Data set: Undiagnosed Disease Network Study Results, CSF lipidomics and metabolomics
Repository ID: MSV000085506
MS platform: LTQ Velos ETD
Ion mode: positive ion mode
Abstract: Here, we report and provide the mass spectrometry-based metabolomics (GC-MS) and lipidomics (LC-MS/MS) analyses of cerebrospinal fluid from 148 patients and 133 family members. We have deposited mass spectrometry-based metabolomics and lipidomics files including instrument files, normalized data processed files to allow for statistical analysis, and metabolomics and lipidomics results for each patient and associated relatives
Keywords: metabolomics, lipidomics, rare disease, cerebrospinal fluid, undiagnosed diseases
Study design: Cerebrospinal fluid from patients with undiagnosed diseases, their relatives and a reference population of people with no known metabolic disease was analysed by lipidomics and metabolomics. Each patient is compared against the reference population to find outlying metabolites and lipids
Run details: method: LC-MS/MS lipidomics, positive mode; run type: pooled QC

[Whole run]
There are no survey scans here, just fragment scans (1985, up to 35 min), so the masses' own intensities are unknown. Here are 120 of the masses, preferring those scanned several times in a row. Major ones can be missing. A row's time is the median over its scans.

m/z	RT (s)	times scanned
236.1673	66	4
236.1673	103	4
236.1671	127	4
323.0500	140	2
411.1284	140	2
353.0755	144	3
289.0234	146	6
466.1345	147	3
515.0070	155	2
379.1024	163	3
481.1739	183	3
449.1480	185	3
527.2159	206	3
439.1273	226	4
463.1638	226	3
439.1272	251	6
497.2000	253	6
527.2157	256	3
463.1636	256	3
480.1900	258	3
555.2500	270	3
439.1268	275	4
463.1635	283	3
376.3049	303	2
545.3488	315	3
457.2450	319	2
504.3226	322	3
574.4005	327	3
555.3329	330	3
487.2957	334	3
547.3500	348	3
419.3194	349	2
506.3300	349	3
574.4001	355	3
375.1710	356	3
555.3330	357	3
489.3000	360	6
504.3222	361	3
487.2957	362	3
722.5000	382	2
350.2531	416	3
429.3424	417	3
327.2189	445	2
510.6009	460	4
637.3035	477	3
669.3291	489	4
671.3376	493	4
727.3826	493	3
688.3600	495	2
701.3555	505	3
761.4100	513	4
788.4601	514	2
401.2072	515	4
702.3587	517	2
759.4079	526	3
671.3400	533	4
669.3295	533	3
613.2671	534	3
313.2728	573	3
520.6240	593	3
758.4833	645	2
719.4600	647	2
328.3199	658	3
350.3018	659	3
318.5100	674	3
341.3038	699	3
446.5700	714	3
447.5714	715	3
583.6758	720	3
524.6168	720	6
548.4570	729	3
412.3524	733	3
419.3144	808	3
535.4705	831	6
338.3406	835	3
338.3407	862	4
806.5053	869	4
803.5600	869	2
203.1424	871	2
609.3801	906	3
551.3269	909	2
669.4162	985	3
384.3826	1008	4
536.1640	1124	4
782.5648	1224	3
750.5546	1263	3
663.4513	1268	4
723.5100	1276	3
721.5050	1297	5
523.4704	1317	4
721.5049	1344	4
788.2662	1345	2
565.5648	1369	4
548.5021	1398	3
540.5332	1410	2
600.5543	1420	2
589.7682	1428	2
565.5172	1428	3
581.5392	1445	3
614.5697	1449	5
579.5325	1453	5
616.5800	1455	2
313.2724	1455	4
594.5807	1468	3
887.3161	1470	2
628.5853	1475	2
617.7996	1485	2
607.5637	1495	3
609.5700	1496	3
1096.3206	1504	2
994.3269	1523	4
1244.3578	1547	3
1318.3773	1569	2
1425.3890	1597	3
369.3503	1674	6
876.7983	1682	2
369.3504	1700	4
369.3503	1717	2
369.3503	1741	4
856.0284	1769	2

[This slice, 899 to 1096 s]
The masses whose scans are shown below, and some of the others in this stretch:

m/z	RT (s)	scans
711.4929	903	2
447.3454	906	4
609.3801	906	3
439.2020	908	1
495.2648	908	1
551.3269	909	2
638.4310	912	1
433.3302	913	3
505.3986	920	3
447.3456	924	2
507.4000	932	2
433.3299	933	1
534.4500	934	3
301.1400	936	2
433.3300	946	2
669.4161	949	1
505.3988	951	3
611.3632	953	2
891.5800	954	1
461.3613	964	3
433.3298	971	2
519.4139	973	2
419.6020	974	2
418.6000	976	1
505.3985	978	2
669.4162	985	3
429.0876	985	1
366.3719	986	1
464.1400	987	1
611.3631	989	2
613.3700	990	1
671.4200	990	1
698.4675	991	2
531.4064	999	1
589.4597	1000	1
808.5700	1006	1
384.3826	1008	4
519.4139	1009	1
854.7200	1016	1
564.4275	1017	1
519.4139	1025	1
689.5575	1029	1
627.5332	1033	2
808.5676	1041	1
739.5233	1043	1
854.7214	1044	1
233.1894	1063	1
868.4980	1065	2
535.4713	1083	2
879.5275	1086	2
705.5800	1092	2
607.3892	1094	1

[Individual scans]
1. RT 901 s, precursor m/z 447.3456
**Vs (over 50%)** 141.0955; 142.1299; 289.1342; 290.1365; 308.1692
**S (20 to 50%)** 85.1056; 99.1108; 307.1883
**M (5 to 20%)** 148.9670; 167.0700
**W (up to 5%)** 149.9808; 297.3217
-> Best ion formula, uncertain: C28H47O4+. A better scan would help confirm this. Some main peaks are unassigned, so the spectrum may be mixed.

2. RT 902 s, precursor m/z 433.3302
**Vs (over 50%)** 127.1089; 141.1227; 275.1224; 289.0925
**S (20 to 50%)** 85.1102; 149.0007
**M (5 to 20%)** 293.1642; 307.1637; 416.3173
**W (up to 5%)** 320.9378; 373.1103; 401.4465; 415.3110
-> Best ion formula, uncertain: C27H45O4+. A better scan would help confirm this. Some main peaks are unassigned, so the spectrum may be mixed.

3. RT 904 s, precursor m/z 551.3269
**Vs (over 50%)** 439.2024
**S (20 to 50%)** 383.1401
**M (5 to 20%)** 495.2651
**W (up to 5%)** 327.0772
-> [M+H]+ of C34H47O4P; best candidate, uncertain: bis(2,4-ditert-butylphenyl) phenyl phosphate, CC(C)(C)c1ccc(OP(=O)(Oc2ccccc2)Oc2ccc(C(C)(C)C)cc2C(C)(C)C)c(C(C)(C)C)c1. Class: Organic phosphoric acids and derivatives.
Structure candidates for C34H47O4P [M+H]+, most likely first:
- bis(2,4-ditert-butylphenyl) phenyl phosphate, CC(C)(C)c1ccc(OP(=O)(Oc2ccccc2)Oc2ccc(C(C)(C)C)cc2C(C)(C)C)c(C(C)(C)C)c1 55%
- something else 45%
Peak assignments:
- 383.1401: C22H24O4P+ loss of C12H24
- 439.2024: C26H32O4P+ loss of C8H16
- 495.2651: C30H40O4P+ loss of C4H8

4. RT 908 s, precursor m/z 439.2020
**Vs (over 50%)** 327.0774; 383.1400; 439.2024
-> C26H32O4P+; most likely C26H31O4P as [M+H]+. No structure assigned.
Peak assignments:
- 327.0774: C18H16O4P+ loss of C8H16
- 383.1400: C22H24O4P+ loss of C4H8
- 439.2024: C26H32O4P+ (precursor)

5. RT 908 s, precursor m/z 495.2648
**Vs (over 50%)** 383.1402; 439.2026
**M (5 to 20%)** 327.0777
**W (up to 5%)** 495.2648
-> [M+H]+ of C30H39O4P; best candidate, uncertain: tris(4-tert-butylphenyl) phosphate, CC(C)(C)c1ccc(OP(=O)(Oc2ccc(C(C)(C)C)cc2)Oc2ccc(C(C)(C)C)cc2)cc1. Class: Organic phosphoric acids and derivatives.
Structure candidates for C30H39O4P [M+H]+, most likely first:
- tris(4-tert-butylphenyl) phosphate, CC(C)(C)c1ccc(OP(=O)(Oc2ccc(C(C)(C)C)cc2)Oc2ccc(C(C)(C)C)cc2)cc1 53%
- Tris(tert-butylphenyl) phosphate, CC(C)(C)c1ccccc1OP(=O)(Oc1ccccc1C(C)(C)C)Oc1ccccc1C(C)(C)C 9%
- tris[4-(2-methylpropyl)phenyl] phosphate, CC(C)Cc1ccc(OP(=O)(Oc2ccc(CC(C)C)cc2)Oc2ccc(CC(C)C)cc2)cc1 6%
- something else 32%
Peak assignments:
- 327.0777: C18H16O4P+ loss of C12H24
- 383.1402: C22H24O4P+ loss of C8H16
- 439.2026: C26H32O4P+ loss of C4H8
- 495.2648: C30H40O4P+ (precursor)

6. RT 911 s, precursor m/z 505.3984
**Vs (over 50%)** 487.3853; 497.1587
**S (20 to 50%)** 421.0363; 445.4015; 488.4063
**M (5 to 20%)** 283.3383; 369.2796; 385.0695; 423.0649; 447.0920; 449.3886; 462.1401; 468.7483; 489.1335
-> Best ion formula, uncertain: C30H53N2O4+. A better scan would help confirm this. Some main peaks are unassigned, so the spectrum may be mixed.

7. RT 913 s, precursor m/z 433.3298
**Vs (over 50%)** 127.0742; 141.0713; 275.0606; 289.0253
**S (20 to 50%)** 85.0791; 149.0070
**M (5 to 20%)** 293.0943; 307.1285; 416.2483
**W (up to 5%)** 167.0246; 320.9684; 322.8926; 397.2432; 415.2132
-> Best ion formula, uncertain: C27H45O4+. A better scan would help confirm this. Some main peaks are unassigned, so the spectrum may be mixed.

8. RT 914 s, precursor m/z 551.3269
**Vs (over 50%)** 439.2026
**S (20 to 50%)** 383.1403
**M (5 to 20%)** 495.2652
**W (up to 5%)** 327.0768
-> [M+H]+ of C34H47O4P; best candidate, uncertain: bis(2,4-ditert-butylphenyl) phenyl phosphate, CC(C)(C)c1ccc(OP(=O)(Oc2ccccc2)Oc2ccc(C(C)(C)C)cc2C(C)(C)C)c(C(C)(C)C)c1. Class: Organic phosphoric acids and derivatives.
Structure candidates for C34H47O4P [M+H]+, most likely first:
- bis(2,4-ditert-butylphenyl) phenyl phosphate, CC(C)(C)c1ccc(OP(=O)(Oc2ccccc2)Oc2ccc(C(C)(C)C)cc2C(C)(C)C)c(C(C)(C)C)c1 55%
- something else 45%
Peak assignments:
- 383.1403: C22H24O4P+ loss of C12H24
- 439.2026: C26H32O4P+ loss of C8H16
- 495.2652: C30H40O4P+ loss of C4H8

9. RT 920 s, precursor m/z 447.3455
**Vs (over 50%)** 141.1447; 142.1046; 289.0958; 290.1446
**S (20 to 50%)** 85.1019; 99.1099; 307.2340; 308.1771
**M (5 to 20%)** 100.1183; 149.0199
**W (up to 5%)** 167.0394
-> Best ion formula, uncertain: C28H47O4+. A better scan would help confirm this. Some main peaks are unassigned, so the spectrum may be mixed.

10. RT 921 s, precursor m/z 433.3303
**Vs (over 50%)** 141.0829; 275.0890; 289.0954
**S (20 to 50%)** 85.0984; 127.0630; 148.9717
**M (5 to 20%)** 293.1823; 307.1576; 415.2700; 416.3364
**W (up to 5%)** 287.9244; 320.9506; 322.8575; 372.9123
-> Best ion formula, uncertain: C27H45O4+. A better scan would help confirm this. Some main peaks are unassigned, so the spectrum may be mixed.

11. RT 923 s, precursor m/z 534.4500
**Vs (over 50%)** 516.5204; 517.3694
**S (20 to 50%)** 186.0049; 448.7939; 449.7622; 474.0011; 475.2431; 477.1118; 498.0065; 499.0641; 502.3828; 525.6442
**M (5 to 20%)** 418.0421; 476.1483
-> Best ion formula, uncertain: C33H60NO4+. A better scan would help confirm this. Some main peaks are unassigned, so the spectrum may be mixed.

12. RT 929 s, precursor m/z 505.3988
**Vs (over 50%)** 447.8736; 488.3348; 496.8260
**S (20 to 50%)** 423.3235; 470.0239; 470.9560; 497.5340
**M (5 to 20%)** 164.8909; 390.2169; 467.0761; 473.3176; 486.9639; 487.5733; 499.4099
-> Best ion formula, uncertain: C30H53N2O4+. A better scan would help confirm this. Some main peaks are unassigned, so the spectrum may be mixed.

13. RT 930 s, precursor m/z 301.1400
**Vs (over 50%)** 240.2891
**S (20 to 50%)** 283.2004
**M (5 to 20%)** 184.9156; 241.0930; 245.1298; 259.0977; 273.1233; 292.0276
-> Ion formula C16H22NaO4+; adduct and structure open. This ion alone may not settle the call.

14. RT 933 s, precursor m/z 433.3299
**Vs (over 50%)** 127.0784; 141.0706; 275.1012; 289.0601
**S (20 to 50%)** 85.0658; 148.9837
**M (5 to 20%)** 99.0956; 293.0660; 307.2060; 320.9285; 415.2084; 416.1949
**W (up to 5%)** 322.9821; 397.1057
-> Best ion formula, uncertain: C27H45O4+. A better scan would help confirm this. Some main peaks are unassigned, so the spectrum may be mixed.

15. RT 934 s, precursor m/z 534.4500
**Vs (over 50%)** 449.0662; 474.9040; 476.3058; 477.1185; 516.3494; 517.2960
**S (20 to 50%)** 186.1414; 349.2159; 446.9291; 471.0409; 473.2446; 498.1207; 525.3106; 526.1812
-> Best ion formula, uncertain: C33H60NO4+. A better scan would help confirm this. Some main peaks are unassigned, so the spectrum may be mixed.

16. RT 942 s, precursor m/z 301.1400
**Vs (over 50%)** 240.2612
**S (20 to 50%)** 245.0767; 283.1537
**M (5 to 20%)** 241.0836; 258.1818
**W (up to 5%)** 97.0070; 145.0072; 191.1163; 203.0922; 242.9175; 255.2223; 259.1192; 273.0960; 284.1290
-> Best ion formula, uncertain: C16H22NaO4+. This ion alone may not settle the call.

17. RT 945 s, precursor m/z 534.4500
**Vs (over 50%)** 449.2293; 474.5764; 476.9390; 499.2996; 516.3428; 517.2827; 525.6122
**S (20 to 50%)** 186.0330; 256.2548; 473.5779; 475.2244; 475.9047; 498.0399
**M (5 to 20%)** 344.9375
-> Best ion formula, uncertain: C33H60NO4+. A better scan would help confirm this. Some main peaks are unassigned, so the spectrum may be mixed.

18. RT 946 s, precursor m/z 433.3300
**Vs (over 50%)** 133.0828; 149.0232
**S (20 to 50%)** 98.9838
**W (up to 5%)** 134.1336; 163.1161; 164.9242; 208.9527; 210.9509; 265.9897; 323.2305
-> Best ion formula, uncertain: C27H45O4+. A better scan would help confirm this. Some main peaks are unassigned, so the spectrum may be mixed.

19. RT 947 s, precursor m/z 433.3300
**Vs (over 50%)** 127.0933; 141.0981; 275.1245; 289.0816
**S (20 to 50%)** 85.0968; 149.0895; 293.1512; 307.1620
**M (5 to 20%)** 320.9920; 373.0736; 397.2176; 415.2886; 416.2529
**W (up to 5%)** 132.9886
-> Best ion formula, uncertain: C27H45O4+. A better scan would help confirm this. Some main peaks are unassigned, so the spectrum may be mixed.

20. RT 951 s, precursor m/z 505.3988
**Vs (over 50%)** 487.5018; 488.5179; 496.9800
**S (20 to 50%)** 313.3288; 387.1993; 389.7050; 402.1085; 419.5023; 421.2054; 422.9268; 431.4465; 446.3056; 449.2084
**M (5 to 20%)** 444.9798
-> Best ion formula, uncertain: C30H53N2O4+. A better scan would help confirm this. Some main peaks are unassigned, so the spectrum may be mixed.

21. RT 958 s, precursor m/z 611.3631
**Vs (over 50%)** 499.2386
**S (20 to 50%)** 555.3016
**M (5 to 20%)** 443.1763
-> Best ion formula, uncertain: C40H52O3P+. Class: Benzene and substituted derivatives.
Structure candidates for C40H51O3P [M+H]+, most likely first:
- CC(C)(C)c1ccc(OP(Oc2ccc(-c3ccccc3)cc2)Oc2ccc(C(C)(C)C)cc2C(C)(C)C)c(C(C)(C)C)c1 (in silico) 10%
- something else 90%
Peak assignments:
- 443.1763: C28H28O3P+ loss of C12H24
- 499.2386: C32H36O3P+ loss of C8H16
- 555.3016: C36H44O3P+ loss of C4H8

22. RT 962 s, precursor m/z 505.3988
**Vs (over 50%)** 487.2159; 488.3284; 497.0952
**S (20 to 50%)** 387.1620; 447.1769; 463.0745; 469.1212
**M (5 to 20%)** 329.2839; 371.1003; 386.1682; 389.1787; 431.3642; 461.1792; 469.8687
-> Best ion formula, uncertain: C30H53N2O4+. A better scan would help confirm this. Some main peaks are unassigned, so the spectrum may be mixed.

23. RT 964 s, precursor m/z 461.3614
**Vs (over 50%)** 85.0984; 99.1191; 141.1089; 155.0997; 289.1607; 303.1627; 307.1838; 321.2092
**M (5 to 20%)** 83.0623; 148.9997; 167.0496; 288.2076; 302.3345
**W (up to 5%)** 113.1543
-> Best ion formula, uncertain: C29H49O4+. A better scan would help confirm this. Some main peaks are unassigned, so the spectrum may be mixed.

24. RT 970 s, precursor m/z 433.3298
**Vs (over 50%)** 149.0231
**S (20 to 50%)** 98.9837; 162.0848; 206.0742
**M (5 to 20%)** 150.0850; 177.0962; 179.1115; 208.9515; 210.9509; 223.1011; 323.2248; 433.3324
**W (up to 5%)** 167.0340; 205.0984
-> C27H45O4+; most likely C27H44O4 as [M+H]+. No structure assigned.

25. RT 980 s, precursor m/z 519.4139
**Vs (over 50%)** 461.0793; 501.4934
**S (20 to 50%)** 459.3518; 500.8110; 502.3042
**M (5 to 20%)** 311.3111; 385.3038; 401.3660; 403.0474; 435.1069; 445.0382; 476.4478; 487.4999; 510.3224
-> Best ion formula, uncertain: C31H55N2O4+. A better scan would help confirm this. Some main peaks are unassigned, so the spectrum may be mixed.

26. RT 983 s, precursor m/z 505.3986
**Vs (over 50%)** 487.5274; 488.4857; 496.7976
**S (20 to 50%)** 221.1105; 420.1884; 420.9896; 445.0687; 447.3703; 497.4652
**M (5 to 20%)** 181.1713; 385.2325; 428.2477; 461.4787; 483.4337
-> Best ion formula, uncertain: C30H53N2O4+. A better scan would help confirm this. Some main peaks are unassigned, so the spectrum may be mixed.

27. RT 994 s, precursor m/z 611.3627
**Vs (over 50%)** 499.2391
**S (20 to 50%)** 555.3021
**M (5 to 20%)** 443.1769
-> Best ion formula, uncertain: C40H52O3P+. Class: Benzene and substituted derivatives.
Structure candidates for C40H51O3P [M+H]+, most likely first:
- CC(C)(C)c1ccc(OP(Oc2ccc(-c3ccccc3)cc2)Oc2ccc(C(C)(C)C)cc2C(C)(C)C)c(C(C)(C)C)c1 (in silico) 10%
- something else 90%
Peak assignments:
- 443.1769: C28H28O3P+ loss of C12H24
- 499.2391: C32H36O3P+ loss of C8H16
- 555.3021: C36H44O3P+ loss of C4H8

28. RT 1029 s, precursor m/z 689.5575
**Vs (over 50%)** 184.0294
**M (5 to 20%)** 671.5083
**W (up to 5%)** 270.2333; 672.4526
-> Best ion formula, uncertain: C38H78N2O6P+. A better scan would help confirm this.

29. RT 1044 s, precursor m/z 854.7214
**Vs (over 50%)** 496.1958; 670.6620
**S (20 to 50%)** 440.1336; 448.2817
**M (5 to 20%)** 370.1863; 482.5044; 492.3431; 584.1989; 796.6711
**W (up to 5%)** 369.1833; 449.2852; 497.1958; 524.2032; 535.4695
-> Best ion formula, uncertain: C54H96NO6+.

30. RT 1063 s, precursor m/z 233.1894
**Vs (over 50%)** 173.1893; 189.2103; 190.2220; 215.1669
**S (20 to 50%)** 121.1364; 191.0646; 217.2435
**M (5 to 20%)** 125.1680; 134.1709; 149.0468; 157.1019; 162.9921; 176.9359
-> Not annotated.

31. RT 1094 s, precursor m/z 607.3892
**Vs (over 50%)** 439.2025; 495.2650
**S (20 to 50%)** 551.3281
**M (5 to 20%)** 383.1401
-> C38H56O4P+; most likely C38H55O4P as [M+H]+. No structure assigned.
Structure candidates for C38H55O4P [M+H]+, most likely first:
- CC(C)(C)c1ccc(OP(=O)(Oc2ccc(C(C)(C)C)cc2C(C)(C)C)Oc2ccc(C(C)(C)C)cc2C(C)(C)C)cc1 (in silico) 16%
- (2-tert-butylphenyl) bis(2,4-ditert-butylphenyl) phosphate, CC(C)(C)c1ccc(OP(=O)(Oc2ccccc2C(C)(C)C)Oc2ccc(C(C)(C)C)cc2C(C)(C)C)c(C(C)(C)C)c1 4%
- something else 80%
Peak assignments:
- 383.1401: C22H24O4P+
- 439.2025: C26H32O4P+ loss of C12H24
- 495.2650: C30H40O4P+ loss of C8H16
- 551.3281: C34H48O4P+ loss of C4H8

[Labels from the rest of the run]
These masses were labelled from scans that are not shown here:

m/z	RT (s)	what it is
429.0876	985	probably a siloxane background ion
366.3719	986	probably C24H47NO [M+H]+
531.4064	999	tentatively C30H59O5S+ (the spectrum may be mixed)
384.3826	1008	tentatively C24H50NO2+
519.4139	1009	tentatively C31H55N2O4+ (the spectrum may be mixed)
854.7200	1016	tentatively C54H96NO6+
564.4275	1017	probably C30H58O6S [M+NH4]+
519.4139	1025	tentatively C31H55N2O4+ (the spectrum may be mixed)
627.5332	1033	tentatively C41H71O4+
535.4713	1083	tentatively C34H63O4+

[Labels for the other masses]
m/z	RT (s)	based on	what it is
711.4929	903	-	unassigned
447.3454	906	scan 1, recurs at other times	tentatively C28H47O4+ (the spectrum may be mixed) (perhaps background, or a peak's tail)
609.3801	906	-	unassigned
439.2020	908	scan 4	probably C26H31O4P [M+H]+
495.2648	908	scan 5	tentatively tris(4-tert-butylphenyl) phosphate, C30H39O4P [M+H]+, usually a lab contaminant
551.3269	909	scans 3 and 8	tentatively bis(2,4-ditert-butylphenyl) phenyl phosphate, C34H47O4P [M+H]+, usually a lab contaminant
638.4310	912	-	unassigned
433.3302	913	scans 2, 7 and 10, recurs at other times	tentatively C27H45O4+ (the spectrum may be mixed) (perhaps background, or a peak's tail)
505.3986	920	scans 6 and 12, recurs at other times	tentatively C30H53N2O4+ (the spectrum may be mixed) (perhaps background, or a peak's tail)
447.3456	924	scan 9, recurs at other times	tentatively C28H47O4+ (the spectrum may be mixed) (perhaps background, or a peak's tail)
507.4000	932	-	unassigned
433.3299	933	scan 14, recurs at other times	tentatively C27H45O4+ (the spectrum may be mixed) (perhaps background, or a peak's tail)
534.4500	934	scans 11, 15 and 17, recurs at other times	tentatively C33H60NO4+ (the spectrum may be mixed) (perhaps background, or a peak's tail)
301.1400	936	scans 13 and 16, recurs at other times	probably C16H22NaO4+ (perhaps background, or a peak's tail)
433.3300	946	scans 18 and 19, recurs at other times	tentatively C27H45O4+ (the spectrum may be mixed) (perhaps background, or a peak's tail)
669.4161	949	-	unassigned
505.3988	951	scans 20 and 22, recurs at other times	tentatively C30H53N2O4+ (the spectrum may be mixed) (perhaps background, or a peak's tail)
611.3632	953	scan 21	tentatively C40H52O3P+
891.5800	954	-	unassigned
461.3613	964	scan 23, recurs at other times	tentatively C29H49O4+ (the spectrum may be mixed) (perhaps background, or a peak's tail)
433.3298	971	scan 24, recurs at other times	probably C27H44O4 [M+H]+ (perhaps background, or a peak's tail)
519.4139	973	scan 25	tentatively C31H55N2O4+ (the spectrum may be mixed)
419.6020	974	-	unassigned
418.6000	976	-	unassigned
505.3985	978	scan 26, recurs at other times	tentatively C30H53N2O4+ (the spectrum may be mixed) (perhaps background, or a peak's tail)
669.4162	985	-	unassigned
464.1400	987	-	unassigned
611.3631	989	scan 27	tentatively C40H52O3P+
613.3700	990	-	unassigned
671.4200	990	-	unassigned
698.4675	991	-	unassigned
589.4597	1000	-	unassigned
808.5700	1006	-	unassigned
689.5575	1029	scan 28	tentatively C38H78N2O6P+
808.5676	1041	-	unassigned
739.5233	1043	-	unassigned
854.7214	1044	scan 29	tentatively C54H96NO6+
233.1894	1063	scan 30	unassigned
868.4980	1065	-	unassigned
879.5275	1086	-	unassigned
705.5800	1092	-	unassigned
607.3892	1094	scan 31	probably C38H55O4P [M+H]+